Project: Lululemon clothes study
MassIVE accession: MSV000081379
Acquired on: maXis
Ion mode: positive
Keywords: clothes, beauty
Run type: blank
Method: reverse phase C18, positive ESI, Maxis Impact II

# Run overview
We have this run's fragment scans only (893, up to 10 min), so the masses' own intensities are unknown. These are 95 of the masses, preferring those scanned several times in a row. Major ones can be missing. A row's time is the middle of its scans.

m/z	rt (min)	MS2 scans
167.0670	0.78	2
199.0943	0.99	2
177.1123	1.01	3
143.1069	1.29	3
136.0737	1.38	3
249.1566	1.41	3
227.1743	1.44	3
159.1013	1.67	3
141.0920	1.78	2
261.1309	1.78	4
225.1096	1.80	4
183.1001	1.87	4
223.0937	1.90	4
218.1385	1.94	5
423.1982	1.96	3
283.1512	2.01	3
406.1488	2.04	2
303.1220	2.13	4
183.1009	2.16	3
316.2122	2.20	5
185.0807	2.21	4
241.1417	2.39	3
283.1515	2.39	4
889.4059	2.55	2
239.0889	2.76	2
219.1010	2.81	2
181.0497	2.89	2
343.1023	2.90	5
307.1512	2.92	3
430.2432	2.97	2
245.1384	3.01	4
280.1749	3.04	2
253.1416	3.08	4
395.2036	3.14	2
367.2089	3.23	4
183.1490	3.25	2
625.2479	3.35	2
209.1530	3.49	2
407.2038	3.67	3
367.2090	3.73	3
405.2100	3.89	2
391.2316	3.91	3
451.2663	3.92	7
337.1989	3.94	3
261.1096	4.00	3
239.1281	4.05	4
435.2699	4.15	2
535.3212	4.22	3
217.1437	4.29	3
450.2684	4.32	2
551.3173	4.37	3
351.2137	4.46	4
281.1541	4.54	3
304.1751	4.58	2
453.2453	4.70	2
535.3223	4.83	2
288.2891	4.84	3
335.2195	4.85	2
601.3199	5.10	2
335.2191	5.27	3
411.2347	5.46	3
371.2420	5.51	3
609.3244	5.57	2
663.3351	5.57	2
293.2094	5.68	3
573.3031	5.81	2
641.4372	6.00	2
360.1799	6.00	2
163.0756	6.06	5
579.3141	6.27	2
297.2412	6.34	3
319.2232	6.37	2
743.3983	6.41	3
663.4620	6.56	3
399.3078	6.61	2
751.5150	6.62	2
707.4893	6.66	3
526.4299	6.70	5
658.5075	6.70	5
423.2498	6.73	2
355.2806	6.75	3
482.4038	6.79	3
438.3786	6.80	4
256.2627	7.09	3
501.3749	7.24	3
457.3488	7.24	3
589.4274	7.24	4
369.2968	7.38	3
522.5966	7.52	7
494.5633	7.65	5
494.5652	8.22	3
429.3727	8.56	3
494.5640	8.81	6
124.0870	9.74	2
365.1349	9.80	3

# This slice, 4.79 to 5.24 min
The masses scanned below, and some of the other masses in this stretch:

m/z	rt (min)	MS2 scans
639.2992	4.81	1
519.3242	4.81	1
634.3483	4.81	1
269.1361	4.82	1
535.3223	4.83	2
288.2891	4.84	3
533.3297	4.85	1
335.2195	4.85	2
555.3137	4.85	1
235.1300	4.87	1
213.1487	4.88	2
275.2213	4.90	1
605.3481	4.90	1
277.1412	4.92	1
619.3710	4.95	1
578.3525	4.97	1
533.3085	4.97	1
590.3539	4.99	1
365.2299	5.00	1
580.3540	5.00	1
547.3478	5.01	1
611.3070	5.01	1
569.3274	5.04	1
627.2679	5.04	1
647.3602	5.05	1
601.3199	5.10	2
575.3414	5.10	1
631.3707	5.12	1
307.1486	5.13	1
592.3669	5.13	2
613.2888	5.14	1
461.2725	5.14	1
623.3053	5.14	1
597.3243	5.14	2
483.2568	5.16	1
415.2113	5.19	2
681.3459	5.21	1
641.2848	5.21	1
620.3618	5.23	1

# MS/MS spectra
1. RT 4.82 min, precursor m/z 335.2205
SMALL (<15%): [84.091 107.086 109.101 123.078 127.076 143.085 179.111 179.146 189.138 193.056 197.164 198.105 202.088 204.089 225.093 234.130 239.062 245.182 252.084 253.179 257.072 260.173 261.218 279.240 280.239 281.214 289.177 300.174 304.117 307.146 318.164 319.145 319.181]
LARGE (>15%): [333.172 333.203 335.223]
Ion formula probably C20H31O4+. This scan alone may not settle the call.

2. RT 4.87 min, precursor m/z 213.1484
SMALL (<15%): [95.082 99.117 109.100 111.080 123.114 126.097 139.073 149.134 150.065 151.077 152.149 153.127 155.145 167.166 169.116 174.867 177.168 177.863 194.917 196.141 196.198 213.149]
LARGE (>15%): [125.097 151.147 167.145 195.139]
Ion C12H21O3+, likely [M+H]+ of C12H20O3; structure open.

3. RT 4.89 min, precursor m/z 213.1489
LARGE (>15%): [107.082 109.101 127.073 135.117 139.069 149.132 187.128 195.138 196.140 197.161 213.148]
Ion C12H21O3+, likely [M+H]+ of C12H20O3; structure open.
Possible structures for C12H20O3 [M+H]+ (probability):
- CC1(C)C2CCC1(C)C(O)(CC(=O)O)C2 (10%)
- CC1CCC2(O)C(CC(=O)OC2(C)C)C1 (8%)
- 6-hydroxy-6,11-dimethyl-1-oxaspiro[4.6]undecan-2-one, CC1CCCCC(C)(O)C12CCC(=O)O2 (3%)
- not listed (79%)

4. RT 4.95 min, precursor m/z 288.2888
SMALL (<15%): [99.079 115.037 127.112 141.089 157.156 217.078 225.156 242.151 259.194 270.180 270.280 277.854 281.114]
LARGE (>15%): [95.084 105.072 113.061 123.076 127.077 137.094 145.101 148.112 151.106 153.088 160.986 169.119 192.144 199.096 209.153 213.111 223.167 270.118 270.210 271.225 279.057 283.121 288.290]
Ion formula probably C17H38NO2+. This scan alone may not settle the call. Much of the strong signal is not assigned to this ion.

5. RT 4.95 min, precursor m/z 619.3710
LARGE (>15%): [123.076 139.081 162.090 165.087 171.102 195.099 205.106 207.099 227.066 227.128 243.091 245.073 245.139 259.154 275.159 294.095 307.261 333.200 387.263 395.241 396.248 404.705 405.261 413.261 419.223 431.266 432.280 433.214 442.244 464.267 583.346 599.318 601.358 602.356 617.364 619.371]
Precursor loses H2O to 601.358, 2 H2O to 583.346.

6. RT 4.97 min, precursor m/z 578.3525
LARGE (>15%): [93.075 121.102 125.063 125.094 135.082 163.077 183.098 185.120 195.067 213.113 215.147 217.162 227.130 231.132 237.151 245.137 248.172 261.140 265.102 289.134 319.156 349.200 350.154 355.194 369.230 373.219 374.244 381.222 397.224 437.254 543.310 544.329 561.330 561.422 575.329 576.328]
Ion formula probably C28H52NO11+. This scan alone may not settle the call.

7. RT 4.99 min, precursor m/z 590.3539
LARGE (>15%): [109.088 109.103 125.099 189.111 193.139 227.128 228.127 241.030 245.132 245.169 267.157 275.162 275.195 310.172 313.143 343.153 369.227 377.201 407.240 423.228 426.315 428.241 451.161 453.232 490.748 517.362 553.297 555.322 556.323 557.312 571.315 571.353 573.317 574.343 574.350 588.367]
Ion formula probably C29H52NO11+. This scan alone may not settle the call.

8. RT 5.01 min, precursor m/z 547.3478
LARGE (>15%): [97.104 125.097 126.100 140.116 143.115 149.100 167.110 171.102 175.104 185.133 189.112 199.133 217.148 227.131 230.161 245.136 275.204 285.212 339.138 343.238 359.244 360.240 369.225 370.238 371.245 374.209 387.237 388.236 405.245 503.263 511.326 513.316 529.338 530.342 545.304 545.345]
Ion formula probably C28H51O10+.

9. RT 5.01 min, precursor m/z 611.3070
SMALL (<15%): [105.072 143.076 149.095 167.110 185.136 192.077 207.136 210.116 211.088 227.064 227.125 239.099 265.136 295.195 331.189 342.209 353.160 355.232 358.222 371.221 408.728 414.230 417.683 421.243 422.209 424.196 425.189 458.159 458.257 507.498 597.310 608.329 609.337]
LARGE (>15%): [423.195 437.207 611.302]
Ion formula probably C29H48NaO12+. This ion alone may not settle the call.

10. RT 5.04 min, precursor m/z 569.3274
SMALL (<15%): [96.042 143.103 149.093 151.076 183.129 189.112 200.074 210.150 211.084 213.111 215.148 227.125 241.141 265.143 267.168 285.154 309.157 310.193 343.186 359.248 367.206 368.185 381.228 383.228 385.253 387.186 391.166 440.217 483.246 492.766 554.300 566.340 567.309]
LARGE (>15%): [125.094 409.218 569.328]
Ion formula probably C28H50NaO10+.

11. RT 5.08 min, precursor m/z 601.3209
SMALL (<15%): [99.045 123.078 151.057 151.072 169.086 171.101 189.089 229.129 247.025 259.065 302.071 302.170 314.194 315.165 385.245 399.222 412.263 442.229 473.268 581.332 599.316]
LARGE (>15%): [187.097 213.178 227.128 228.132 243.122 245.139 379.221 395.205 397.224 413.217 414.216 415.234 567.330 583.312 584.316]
Precursor loses H2O to 583.312, H2S to 567.330.

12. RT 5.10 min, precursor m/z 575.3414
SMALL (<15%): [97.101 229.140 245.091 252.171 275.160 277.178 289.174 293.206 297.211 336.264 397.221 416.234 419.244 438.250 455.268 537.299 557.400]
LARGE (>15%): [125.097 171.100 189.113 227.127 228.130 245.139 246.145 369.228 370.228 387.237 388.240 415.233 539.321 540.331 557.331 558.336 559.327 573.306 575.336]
Ion C29H51O11+, likely [M+H]+ of C29H50O11; structure open. Class: Glycerolipids.

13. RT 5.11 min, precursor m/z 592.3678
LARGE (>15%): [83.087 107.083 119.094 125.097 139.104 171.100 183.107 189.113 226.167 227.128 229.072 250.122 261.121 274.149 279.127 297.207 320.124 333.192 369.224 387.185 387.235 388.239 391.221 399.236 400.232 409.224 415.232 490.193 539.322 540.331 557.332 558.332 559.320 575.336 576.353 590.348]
Comes out with scan 12, and the two masses fit one molecule, C29H50O11, as [M+H]+ there and [M+NH4]+ here. So this ion is probably C29H54NO11+.

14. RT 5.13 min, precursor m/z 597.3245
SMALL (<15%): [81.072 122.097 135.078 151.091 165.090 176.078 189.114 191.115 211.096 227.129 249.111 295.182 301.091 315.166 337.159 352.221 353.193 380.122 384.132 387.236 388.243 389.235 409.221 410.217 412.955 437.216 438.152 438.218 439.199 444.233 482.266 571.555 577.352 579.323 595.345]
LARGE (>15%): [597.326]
Comes out with scan 12, and the two masses fit one molecule, C29H50O11, as [M+H]+ there and [M+Na]+ here. That would make the ion C29H50NaO11+.

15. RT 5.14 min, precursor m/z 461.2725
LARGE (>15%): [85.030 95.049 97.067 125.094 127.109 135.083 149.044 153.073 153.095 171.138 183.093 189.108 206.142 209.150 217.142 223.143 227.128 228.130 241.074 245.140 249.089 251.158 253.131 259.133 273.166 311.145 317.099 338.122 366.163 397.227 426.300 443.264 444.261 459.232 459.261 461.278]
Ion formula C23H41O9+; adduct and structure open. This scan alone may not settle the call. Much of the strong signal is not assigned to this ion.

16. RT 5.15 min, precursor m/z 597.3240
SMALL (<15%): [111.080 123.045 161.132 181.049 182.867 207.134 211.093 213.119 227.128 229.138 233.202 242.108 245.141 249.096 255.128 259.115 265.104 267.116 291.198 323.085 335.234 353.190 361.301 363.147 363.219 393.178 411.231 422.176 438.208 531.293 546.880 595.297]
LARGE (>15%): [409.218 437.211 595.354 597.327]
Comes out with scan 12, and together they fit one molecule, C29H50O11, as [M+H]+ there and [M+Na]+ here. So this ion is probably C29H50NaO11+.

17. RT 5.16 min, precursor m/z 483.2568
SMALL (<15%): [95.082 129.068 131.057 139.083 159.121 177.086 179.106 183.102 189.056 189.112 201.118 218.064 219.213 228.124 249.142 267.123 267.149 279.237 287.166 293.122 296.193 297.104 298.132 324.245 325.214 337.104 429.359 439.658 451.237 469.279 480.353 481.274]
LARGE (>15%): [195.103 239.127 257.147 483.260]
Ion formula probably C23H40NaO9+. This ion alone may not settle the call.

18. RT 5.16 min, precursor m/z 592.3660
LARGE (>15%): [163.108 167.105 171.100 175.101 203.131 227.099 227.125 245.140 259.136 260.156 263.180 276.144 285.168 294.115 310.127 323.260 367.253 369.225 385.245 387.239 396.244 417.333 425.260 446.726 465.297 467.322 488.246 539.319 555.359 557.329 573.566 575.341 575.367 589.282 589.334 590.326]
Comes out with scan 12, and together they fit one molecule, C29H50O11, as [M+H]+ there and [M+NH4]+ here. The ion is then C29H54NO11+.

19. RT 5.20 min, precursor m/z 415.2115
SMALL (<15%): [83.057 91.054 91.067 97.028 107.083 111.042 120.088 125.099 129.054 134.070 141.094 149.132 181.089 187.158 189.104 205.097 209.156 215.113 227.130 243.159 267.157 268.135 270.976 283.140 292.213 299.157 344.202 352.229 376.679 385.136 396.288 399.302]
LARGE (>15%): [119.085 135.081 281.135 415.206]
Ion C24H31O6+, likely [M+H]+ of C24H30O6; structure open.

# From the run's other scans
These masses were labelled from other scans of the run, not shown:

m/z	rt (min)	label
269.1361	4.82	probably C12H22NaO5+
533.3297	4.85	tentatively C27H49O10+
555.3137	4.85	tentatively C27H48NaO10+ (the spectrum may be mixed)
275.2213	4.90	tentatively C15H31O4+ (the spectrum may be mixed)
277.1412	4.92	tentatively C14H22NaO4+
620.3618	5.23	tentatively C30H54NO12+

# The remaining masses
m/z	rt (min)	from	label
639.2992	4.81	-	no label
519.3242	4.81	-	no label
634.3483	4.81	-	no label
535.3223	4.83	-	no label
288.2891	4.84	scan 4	tentatively C17H38NO2+ (the spectrum may be mixed)
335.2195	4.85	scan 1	tentatively C20H31O4+
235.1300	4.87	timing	probably [M+Na]+ of the molecule that gives 213.1487 (C12H20O3)
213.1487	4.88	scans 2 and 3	probably C12H20O3 [M+H]+
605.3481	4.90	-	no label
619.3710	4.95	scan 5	no label
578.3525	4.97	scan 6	tentatively C28H52NO11+
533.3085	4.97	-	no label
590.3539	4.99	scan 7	tentatively C29H52NO11+
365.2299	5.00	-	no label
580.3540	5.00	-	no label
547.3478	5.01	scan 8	tentatively C28H51O10+
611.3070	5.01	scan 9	tentatively C29H48NaO12+
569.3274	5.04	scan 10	tentatively C28H50NaO10+
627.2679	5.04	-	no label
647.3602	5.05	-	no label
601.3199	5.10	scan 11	no label
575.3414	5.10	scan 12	probably C29H50O11 [M+H]+
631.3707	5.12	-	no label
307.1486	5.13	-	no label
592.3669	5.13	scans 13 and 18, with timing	probably [M+NH4]+ of the molecule that gives 575.3414 (C29H50O11)
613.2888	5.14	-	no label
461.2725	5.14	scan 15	probably C23H41O9+ (the spectrum may be mixed)
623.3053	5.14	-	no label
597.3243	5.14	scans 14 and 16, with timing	probably [M+Na]+ of the molecule that gives 575.3414 (C29H50O11)
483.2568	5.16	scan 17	tentatively C23H40NaO9+
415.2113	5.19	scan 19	probably C24H30O6 [M+H]+
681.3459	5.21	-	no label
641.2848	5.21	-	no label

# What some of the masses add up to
- At 4.88 min, 2 masses probably come from one molecule, C12H20O3: 213.1487 [M+H]+ and 235.1300 [M+Na]+.
- At 5.10 min, 3 masses probably come from one molecule, C29H50O11: 575.3414 [M+H]+, 597.3243 [M+Na]+ and 592.3669 [M+NH4]+.